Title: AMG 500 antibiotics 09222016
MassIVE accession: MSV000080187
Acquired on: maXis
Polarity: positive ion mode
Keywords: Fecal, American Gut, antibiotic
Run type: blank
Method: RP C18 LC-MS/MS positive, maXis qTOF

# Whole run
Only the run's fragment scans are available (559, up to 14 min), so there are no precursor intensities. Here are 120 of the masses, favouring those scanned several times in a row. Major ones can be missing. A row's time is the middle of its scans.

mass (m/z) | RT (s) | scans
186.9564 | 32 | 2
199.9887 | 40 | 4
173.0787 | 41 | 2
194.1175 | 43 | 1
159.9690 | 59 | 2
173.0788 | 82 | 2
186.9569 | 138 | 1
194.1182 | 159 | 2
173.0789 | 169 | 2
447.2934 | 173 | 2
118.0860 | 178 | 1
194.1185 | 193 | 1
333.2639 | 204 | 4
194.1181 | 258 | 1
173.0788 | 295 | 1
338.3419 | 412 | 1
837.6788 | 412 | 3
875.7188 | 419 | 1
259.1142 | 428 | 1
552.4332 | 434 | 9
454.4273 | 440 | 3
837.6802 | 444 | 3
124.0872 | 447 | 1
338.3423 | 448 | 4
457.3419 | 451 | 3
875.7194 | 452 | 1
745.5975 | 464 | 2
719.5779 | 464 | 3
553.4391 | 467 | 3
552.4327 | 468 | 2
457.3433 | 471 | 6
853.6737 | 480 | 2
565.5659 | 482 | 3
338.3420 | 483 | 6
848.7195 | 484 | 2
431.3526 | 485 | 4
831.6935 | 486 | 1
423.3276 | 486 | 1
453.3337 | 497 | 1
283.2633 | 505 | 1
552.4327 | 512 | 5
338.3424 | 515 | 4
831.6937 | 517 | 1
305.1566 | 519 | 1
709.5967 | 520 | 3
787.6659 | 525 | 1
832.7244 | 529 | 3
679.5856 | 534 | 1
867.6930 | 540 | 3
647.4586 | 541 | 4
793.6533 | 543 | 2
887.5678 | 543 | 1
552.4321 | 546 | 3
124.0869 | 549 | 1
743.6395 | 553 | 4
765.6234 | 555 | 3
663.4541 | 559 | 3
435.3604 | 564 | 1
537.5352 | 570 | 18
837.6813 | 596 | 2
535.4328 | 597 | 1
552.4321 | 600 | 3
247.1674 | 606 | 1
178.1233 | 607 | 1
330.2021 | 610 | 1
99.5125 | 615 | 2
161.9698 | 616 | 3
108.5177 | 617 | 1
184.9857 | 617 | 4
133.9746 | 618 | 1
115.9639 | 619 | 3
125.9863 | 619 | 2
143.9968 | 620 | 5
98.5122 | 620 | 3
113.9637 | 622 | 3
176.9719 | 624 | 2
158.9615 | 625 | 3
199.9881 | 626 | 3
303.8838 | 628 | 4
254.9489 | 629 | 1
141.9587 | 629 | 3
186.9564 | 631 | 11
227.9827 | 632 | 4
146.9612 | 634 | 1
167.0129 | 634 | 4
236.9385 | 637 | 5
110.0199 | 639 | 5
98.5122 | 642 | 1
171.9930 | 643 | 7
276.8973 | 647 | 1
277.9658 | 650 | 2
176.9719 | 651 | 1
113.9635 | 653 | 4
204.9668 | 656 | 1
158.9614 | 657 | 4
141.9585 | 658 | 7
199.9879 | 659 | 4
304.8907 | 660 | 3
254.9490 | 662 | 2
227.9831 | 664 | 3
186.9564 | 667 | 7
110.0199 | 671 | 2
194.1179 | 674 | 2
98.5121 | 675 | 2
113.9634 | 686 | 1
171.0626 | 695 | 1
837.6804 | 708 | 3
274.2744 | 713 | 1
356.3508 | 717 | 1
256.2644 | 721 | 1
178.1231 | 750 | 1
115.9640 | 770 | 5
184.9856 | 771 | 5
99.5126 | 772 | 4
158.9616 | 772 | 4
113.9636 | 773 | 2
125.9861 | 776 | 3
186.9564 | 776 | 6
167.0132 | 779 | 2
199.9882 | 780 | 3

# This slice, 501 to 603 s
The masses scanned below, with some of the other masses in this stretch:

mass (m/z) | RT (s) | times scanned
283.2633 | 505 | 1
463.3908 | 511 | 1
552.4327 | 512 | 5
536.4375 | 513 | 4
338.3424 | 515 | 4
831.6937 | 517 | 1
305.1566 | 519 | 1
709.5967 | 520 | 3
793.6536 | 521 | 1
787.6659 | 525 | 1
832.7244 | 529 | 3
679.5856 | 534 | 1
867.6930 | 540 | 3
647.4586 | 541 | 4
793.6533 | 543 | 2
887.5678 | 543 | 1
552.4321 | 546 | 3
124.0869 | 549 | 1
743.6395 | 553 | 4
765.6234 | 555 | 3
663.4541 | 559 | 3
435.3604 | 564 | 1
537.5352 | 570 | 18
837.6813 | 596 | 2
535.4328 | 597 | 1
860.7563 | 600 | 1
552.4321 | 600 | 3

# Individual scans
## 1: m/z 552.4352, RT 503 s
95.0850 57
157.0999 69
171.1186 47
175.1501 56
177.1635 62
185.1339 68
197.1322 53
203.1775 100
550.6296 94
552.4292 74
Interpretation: Unknown.

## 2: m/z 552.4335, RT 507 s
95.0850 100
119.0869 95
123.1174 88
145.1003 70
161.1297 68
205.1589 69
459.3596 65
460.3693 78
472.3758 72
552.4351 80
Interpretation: No confident match or formula.

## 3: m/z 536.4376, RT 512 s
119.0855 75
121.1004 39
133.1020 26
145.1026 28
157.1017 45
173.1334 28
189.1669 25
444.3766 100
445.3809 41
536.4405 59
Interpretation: No annotation.

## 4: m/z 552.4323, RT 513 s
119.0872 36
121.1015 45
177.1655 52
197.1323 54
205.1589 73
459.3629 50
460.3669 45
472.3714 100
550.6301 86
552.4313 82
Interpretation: No annotation.

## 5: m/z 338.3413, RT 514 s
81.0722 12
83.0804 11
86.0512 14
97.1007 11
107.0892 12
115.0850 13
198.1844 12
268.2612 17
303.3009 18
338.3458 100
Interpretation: No confident match or formula.

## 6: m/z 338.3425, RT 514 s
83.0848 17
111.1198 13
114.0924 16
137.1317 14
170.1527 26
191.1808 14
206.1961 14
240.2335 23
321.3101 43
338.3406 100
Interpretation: Ion formula C22H44NO+; adduct and structure open.

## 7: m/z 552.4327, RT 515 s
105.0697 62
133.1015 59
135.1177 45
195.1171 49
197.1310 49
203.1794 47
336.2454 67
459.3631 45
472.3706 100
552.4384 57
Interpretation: No confident match or formula.

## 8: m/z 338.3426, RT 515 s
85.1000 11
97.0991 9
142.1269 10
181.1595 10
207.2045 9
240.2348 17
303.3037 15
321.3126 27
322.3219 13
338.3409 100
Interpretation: Ion formula C22H44NO+; adduct and structure open.

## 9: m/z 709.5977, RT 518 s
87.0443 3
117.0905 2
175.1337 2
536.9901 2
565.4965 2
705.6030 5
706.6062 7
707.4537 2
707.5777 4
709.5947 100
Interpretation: Unknown.

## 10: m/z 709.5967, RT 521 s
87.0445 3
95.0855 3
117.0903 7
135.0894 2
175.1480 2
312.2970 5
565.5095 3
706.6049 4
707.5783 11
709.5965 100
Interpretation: Unknown.

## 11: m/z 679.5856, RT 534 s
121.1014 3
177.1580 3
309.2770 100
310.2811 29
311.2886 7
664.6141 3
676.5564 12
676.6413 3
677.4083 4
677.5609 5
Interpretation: Ion C42H79O6+, likely [M+H]+ of C42H78O6; structure open. Estimated probability 0.71.
Candidates for C42H78O6 [M+H]+, with the chance of each:
  CCCCCCCCC=CCCCCCCCC(=O)OCCOCCOCCOC(=O)CCCCCCCC=CCCCCCCCC (0.20)
  something else (0.80)
Peak formulas, by exact mass:
  309.2770: C20H37O2+

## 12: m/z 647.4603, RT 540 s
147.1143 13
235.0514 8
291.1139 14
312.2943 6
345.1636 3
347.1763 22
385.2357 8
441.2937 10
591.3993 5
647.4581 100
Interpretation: Tentatively Irgafos 168, CC(C)(C)c1ccc(OP(Oc2ccc(C(C)(C)C)cc2C(C)(C)C)Oc2ccc(C(C)(C)C)cc2C(C)(C)C)c(C(C)(C)C)c1 or a related isomer (C42H63O3P, [M+H]+). Estimated probability 0.57.
Candidates for C42H63O3P [M+H]+, with the chance of each:
  Irgafos 168, CC(C)(C)c1ccc(OP(Oc2ccc(C(C)(C)C)cc2C(C)(C)C)Oc2ccc(C(C)(C)C)cc2C(C)(C)C)c(C(C)(C)C)c1 (0.43)
  tris(2,6-ditert-butylphenyl) phosphite, CC(C)(C)c1cccc(C(C)(C)C)c1OP(Oc1c(C(C)(C)C)cccc1C(C)(C)C)Oc1c(C(C)(C)C)cccc1C(C)(C)C (0.11)
  something else (0.46)
Peak formulas, by exact mass:
  235.0514: C12H12O3P+
  291.1139: C16H20O3P+
  347.1763: C20H28O3P+
  591.3993: C38H56O3P+
  647.4581: C42H64O3P+ precursor

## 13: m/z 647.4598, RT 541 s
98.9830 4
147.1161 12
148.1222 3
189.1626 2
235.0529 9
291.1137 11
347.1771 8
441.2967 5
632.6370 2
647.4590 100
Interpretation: Tentatively Irgafos 168, CC(C)(C)c1ccc(OP(Oc2ccc(C(C)(C)C)cc2C(C)(C)C)Oc2ccc(C(C)(C)C)cc2C(C)(C)C)c(C(C)(C)C)c1 (C42H63O3P, [M+H]+). Estimated probability 0.65.
Candidates for C42H63O3P [M+H]+, with the chance of each:
  Irgafos 168, CC(C)(C)c1ccc(OP(Oc2ccc(C(C)(C)C)cc2C(C)(C)C)Oc2ccc(C(C)(C)C)cc2C(C)(C)C)c(C(C)(C)C)c1 (0.65)
  tris[2-tert-butyl-4-(2-methylpropyl)phenyl] phosphite, CC(C)Cc1ccc(OP(Oc2ccc(CC(C)C)cc2C(C)(C)C)Oc2ccc(CC(C)C)cc2C(C)(C)C)c(C(C)(C)C)c1 (0.03)
  something else (0.32)
Peak formulas, by exact mass:
  147.1161: C11H15+
  189.1626: C14H21+
  291.1137: C16H20O3P+
  647.4590: C42H64O3P+ precursor

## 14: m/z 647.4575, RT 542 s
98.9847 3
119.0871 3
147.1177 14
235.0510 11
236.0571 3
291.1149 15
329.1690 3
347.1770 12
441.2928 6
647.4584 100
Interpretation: Tentatively Irgafos 168, CC(C)(C)c1ccc(OP(Oc2ccc(C(C)(C)C)cc2C(C)(C)C)Oc2ccc(C(C)(C)C)cc2C(C)(C)C)c(C(C)(C)C)c1 (C42H63O3P, [M+H]+). Estimated probability 0.66. Class: Benzene and substituted derivatives.
Candidates for C42H63O3P [M+H]+, with the chance of each:
  Irgafos 168, CC(C)(C)c1ccc(OP(Oc2ccc(C(C)(C)C)cc2C(C)(C)C)Oc2ccc(C(C)(C)C)cc2C(C)(C)C)c(C(C)(C)C)c1 (0.66)
  tris[2-tert-butyl-4-(2-methylpropyl)phenyl] phosphite, CC(C)Cc1ccc(OP(Oc2ccc(CC(C)C)cc2C(C)(C)C)Oc2ccc(CC(C)C)cc2C(C)(C)C)c(C(C)(C)C)c1 (0.03)
  something else (0.31)
Peak formulas, by exact mass:
  147.1177: C11H15+
  235.0510: C12H12O3P+
  647.4584: C42H64O3P+ precursor

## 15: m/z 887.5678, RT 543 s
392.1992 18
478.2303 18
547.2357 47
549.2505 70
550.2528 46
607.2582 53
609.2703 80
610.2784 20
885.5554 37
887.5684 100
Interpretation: Ion formula probably C55H75N4O6+. Estimated probability 0.80. Class: Tetrapyrroles and derivatives.
Candidates for C55H74N4O6 [M+H]+, with the chance of each:
  Bacteriochlorophyll B, CC=C1c2cc3[nH]c4c(c3C)C(=O)C(C(=O)OC)c4c3nc(cc4[nH]c(cc(n2)C1C)c(C(C)=O)c4C)C(C)C3CCC(=O)OCC=C(C)CCCC(C)CCCC(C)CCCC(C)C (0.18)
  C=Cc1c2[nH]c(c1C)C=C1NC(=C3c4[nH]c(c(C)c4C(=O)C3C(=O)OC)C=c3[nH]c(c(C=O)c3CC)=C2)C(CCC(=O)OCC=C(C)CCCC(C)CCCC(C)CCCC(C)C)C1C (0.04)
  C=Cc1c(=CO)c2cc3nc(c4c5nc(cc6[nH]c(cc1[nH]2)c(C)c6CC)=C(C)C5=C(O)C4C(=O)OC)C(CCC(=O)OCC=C(C)CCCC(C)CCCC(C)CCCC(C)C)C3C (0.03)
  something else (0.75)
Peak formulas, by exact mass:
  547.2357: C33H31N4O4+
  549.2505: C33H33N4O4+
  607.2582: C35H35N4O6+
  609.2703: C35H37N4O6+
  610.2784: C35H38N4O6+•
  887.5684: C55H75N4O6+ precursor

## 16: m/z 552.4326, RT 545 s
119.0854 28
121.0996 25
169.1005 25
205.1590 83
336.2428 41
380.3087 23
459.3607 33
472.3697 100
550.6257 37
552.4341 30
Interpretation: Unassigned.

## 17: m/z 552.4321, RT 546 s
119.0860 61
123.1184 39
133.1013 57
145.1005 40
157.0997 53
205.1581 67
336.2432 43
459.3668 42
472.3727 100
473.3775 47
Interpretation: Not annotated.

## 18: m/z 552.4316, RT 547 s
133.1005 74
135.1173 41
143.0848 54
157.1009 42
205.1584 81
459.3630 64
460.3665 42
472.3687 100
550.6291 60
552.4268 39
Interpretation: No annotation.

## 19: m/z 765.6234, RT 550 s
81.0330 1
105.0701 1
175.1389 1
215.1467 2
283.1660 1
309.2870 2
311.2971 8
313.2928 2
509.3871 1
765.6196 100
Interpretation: Ion formula probably C44H86NaO8+. This ion alone may not settle the call.

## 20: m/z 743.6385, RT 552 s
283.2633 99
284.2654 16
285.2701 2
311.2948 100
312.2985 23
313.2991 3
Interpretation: Ion formula probably C44H87O8+. Estimated probability 0.68.
Candidates for C44H86O8 [M+H]+, with the chance of each:
  CCCCCCCCCCCCCCCCCC(=O)OCCOCCOCCOCCOCCOC(=O)CCCCCCCCCCCCCCC (0.45)
  something else (0.55)
Peak formulas, by exact mass:
  283.2633: C18H35O2+
  311.2948: C20H39O2+

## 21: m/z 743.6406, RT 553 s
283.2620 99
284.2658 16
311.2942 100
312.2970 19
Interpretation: Ion formula probably C44H87O8+. Estimated probability 0.68.
Candidates for C44H86O8 [M+H]+, with the chance of each:
  CCCCCCCCCCCCCCCCCC(=O)OCCOCCOCCOCCOCCOC(=O)CCCCCCCCCCCCCCC (0.45)
  something else (0.55)
Peak formulas, by exact mass:
  283.2620: C18H35O2+
  311.2942: C20H39O2+

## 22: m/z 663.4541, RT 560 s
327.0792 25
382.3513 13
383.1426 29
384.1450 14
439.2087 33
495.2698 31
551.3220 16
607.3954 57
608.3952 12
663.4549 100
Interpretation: Ion formula C42H64O4P+; adduct and structure open. A better scan would help confirm this.

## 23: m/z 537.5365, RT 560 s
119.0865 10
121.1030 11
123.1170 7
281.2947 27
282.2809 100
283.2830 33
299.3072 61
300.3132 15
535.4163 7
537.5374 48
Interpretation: Ion formula probably C34H69N2O2+. A better scan would help confirm this.

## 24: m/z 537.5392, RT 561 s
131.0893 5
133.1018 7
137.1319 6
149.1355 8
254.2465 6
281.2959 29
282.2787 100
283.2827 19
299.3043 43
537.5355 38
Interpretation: Tentatively N-[2-(hexadecanoylamino)ethyl]hexadecanamide, CCCCCCCCCCCCCCCC(=O)NCCNC(=O)CCCCCCCCCCCCCCC or a related isomer (C34H68N2O2, [M+H]+). Estimated probability 0.63.
Peak formulas, by exact mass:
  133.1018: C10H13+
  137.1319: C10H17+
  254.2465: C16H32NO+
  281.2959: C18H37N2+
  282.2787: C18H36NO+
  299.3043: C18H39N2O+
  537.5355: C34H69N2O2+ precursor

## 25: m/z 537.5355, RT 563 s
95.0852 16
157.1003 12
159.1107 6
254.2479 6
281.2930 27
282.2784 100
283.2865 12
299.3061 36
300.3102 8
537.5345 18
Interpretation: Ion C34H69N2O2+, likely [M+H]+ of C34H68N2O2; structure open. Estimated probability 0.85.
Candidates for C34H68N2O2 [M+H]+, with the chance of each:
  N-[2-(hexadecanoylamino)ethyl]hexadecanamide, CCCCCCCCCCCCCCCC(=O)NCCNC(=O)CCCCCCCCCCCCCCC (0.38)
  2-hexyl-N-[2-(2-hexyldecanoylamino)ethyl]decanamide, CCCCCCCCC(CCCCCC)C(=O)NCCNC(=O)C(CCCCCC)CCCCCCCC (0.07)
  something else (0.55)
Peak formulas, by exact mass:
  95.0852: C7H11+
  157.1003: C12H13+
  254.2479: C16H32NO+
  282.2784: C18H36NO+
  299.3061: C18H39N2O+
  537.5345: C34H69N2O2+ precursor

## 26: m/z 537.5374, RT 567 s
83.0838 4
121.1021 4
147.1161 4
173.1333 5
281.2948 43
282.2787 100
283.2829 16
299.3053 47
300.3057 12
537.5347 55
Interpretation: Tentatively N-[2-(hexadecanoylamino)ethyl]hexadecanamide, CCCCCCCCCCCCCCCC(=O)NCCNC(=O)CCCCCCCCCCCCCCC or a related isomer (C34H68N2O2, [M+H]+). Estimated probability 0.65.
Peak formulas, by exact mass:
  121.1021: C9H13+
  147.1161: C11H15+
  173.1333: C13H17+
  281.2948: C18H37N2+
  282.2787: C18H36NO+
  299.3053: C18H39N2O+
  537.5347: C34H69N2O2+ precursor

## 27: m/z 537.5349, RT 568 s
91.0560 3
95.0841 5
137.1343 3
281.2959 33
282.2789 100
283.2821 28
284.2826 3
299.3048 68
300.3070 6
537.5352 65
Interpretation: Tentatively N-[2-(hexadecanoylamino)ethyl]hexadecanamide, CCCCCCCCCCCCCCCC(=O)NCCNC(=O)CCCCCCCCCCCCCCC or a related isomer (C34H68N2O2, [M+H]+). Estimated probability 0.65. Class: Fatty Acyls.
Peak formulas, by exact mass:
  281.2959: C18H37N2+
  282.2789: C18H36NO+
  299.3048: C18H39N2O+
  537.5352: C34H69N2O2+ precursor

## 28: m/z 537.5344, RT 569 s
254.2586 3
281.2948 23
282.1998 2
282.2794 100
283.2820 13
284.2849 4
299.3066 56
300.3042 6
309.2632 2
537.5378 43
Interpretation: Tentatively N-[2-(hexadecanoylamino)ethyl]hexadecanamide, CCCCCCCCCCCCCCCC(=O)NCCNC(=O)CCCCCCCCCCCCCCC or a related isomer (C34H68N2O2, [M+H]+). Estimated probability 0.66.
Peak formulas, by exact mass:
  281.2948: C18H37N2+
  282.2794: C18H36NO+
  299.3066: C18H39N2O+
  537.5378: C34H69N2O2+ precursor

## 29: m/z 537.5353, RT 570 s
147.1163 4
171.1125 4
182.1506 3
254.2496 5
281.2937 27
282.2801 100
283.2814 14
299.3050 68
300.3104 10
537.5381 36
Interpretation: Tentatively N-[2-(hexadecanoylamino)ethyl]hexadecanamide, CCCCCCCCCCCCCCCC(=O)NCCNC(=O)CCCCCCCCCCCCCCC or a related isomer (C34H68N2O2, [M+H]+). Estimated probability 0.65.
Peak formulas, by exact mass:
  147.1163: C11H15+
  281.2937: C18H37N2+
  282.2801: C18H36NO+
  299.3050: C18H39N2O+
  537.5381: C34H69N2O2+ precursor

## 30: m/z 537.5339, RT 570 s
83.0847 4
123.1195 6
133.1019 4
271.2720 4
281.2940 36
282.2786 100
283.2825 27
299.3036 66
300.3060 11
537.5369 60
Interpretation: Tentatively N-[2-(hexadecanoylamino)ethyl]hexadecanamide, CCCCCCCCCCCCCCCC(=O)NCCNC(=O)CCCCCCCCCCCCCCC or a related isomer (C34H68N2O2, [M+H]+). Estimated probability 0.65. Class: Fatty Acyls.
Peak formulas, by exact mass:
  133.1019: C10H13+
  281.2940: C18H37N2+
  282.2786: C18H36NO+
  299.3036: C18H39N2O+
  537.5369: C34H69N2O2+ precursor

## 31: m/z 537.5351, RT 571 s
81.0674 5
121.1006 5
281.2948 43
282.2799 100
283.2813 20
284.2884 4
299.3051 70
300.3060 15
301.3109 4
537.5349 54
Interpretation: Tentatively N-[2-(hexadecanoylamino)ethyl]hexadecanamide, CCCCCCCCCCCCCCCC(=O)NCCNC(=O)CCCCCCCCCCCCCCC or a related isomer (C34H68N2O2, [M+H]+). Estimated probability 0.65.
Peak formulas, by exact mass:
  121.1006: C9H13+
  281.2948: C18H37N2+
  282.2799: C18H36NO+
  299.3051: C18H39N2O+
  537.5349: C34H69N2O2+ precursor

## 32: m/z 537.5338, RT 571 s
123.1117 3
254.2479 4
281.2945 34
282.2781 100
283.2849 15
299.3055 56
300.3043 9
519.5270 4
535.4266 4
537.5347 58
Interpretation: Tentatively N-[2-(hexadecanoylamino)ethyl]hexadecanamide, CCCCCCCCCCCCCCCC(=O)NCCNC(=O)CCCCCCCCCCCCCCC or a related isomer (C34H68N2O2, [M+H]+). Estimated probability 0.66.
Peak formulas, by exact mass:
  254.2479: C16H32NO+
  281.2945: C18H37N2+
  282.2781: C18H36NO+
  299.3055: C18H39N2O+
  537.5347: C34H69N2O2+ precursor

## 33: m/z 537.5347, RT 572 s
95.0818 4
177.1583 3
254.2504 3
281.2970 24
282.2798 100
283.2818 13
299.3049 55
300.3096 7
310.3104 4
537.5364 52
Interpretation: Ion C34H69N2O2+, likely [M+H]+ of C34H68N2O2; structure open. A better scan would help confirm this. Estimated probability 0.75.
Candidates for C34H68N2O2 [M+H]+, with the chance of each:
  N-[2-(hexadecanoylamino)ethyl]hexadecanamide, CCCCCCCCCCCCCCCC(=O)NCCNC(=O)CCCCCCCCCCCCCCC (0.28)
  2-hexyl-N-[2-(2-hexyldecanoylamino)ethyl]decanamide, CCCCCCCCC(CCCCCC)C(=O)NCCNC(=O)C(CCCCCC)CCCCCCCC (0.05)
  something else (0.67)
Peak formulas, by exact mass:
  282.2798: C18H36NO+
  299.3049: C18H39N2O+
  310.3104: C20H40NO+
  537.5364: C34H69N2O2+ precursor

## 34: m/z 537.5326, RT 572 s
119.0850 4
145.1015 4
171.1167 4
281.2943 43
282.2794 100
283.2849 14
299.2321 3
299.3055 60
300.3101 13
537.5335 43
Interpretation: Tentatively N-[2-(hexadecanoylamino)ethyl]hexadecanamide, CCCCCCCCCCCCCCCC(=O)NCCNC(=O)CCCCCCCCCCCCCCC or a related isomer (C34H68N2O2, [M+H]+). Estimated probability 0.65.
Peak formulas, by exact mass:
  281.2943: C18H37N2+
  282.2794: C18H36NO+
  299.3055: C18H39N2O+
  537.5335: C34H69N2O2+ precursor

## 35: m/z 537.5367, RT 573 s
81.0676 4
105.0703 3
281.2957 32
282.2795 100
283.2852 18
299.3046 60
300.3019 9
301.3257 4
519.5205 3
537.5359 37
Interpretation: Tentatively N-[2-(hexadecanoylamino)ethyl]hexadecanamide, CCCCCCCCCCCCCCCC(=O)NCCNC(=O)CCCCCCCCCCCCCCC or a related isomer (C34H68N2O2, [M+H]+). Estimated probability 0.66. Class: Fatty Acyls.
Peak formulas, by exact mass:
  281.2957: C18H37N2+
  282.2795: C18H36NO+
  299.3046: C18H39N2O+
  537.5359: C34H69N2O2+ precursor

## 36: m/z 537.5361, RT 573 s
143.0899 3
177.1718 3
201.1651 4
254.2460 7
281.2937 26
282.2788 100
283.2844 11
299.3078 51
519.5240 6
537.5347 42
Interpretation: Tentatively N-[2-(hexadecanoylamino)ethyl]hexadecanamide, CCCCCCCCCCCCCCCC(=O)NCCNC(=O)CCCCCCCCCCCCCCC or a related isomer (C34H68N2O2, [M+H]+). Estimated probability 0.65.
Peak formulas, by exact mass:
  254.2460: C16H32NO+
  281.2937: C18H37N2+
  282.2788: C18H36NO+
  519.5240: C34H67N2O+

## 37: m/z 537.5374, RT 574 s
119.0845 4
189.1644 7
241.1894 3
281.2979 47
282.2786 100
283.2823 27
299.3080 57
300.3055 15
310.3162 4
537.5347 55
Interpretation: Ion formula probably C34H69N2O2+. A better scan would help confirm this.

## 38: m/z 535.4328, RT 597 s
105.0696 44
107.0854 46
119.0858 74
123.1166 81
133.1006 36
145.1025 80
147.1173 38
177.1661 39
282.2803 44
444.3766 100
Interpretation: Not annotated.

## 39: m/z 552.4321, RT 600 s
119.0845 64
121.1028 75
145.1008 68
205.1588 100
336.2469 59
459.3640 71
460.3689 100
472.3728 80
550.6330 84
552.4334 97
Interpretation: Unassigned.

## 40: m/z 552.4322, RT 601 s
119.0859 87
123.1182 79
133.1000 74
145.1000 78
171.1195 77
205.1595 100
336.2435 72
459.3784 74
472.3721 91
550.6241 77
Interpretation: Unknown.

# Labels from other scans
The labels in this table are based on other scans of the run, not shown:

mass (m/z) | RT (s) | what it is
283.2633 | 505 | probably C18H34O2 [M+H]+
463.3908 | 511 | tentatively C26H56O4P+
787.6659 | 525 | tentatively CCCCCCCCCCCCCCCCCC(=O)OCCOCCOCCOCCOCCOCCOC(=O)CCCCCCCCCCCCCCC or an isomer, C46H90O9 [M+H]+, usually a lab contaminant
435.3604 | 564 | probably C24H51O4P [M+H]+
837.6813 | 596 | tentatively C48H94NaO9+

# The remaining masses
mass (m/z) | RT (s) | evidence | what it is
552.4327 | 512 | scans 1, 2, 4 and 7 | unassigned
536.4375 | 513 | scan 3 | unassigned
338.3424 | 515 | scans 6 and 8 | probably C22H44NO+
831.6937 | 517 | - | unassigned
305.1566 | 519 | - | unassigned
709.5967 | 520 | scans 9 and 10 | unassigned
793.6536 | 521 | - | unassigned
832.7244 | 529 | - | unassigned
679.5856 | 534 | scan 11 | probably C42H78O6 [M+H]+
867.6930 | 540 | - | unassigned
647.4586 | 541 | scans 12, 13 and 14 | tentatively Irgafos 168 or an isomer, C42H63O3P [M+H]+, usually a lab contaminant
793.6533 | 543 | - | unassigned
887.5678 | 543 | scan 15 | tentatively C55H75N4O6+
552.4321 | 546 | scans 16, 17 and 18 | unassigned
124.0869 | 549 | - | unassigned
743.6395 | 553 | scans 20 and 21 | tentatively C44H87O8+
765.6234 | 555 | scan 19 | tentatively C44H86NaO8+
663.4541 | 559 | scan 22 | probably C42H64O4P+
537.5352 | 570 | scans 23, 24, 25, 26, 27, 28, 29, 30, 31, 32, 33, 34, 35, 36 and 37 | tentatively N-[2-(hexadecanoylamino)ethyl]hexadecanamide or an isomer, C34H68N2O2 [M+H]+, usually a lab contaminant
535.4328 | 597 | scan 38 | unassigned
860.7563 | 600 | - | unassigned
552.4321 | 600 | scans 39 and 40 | unassigned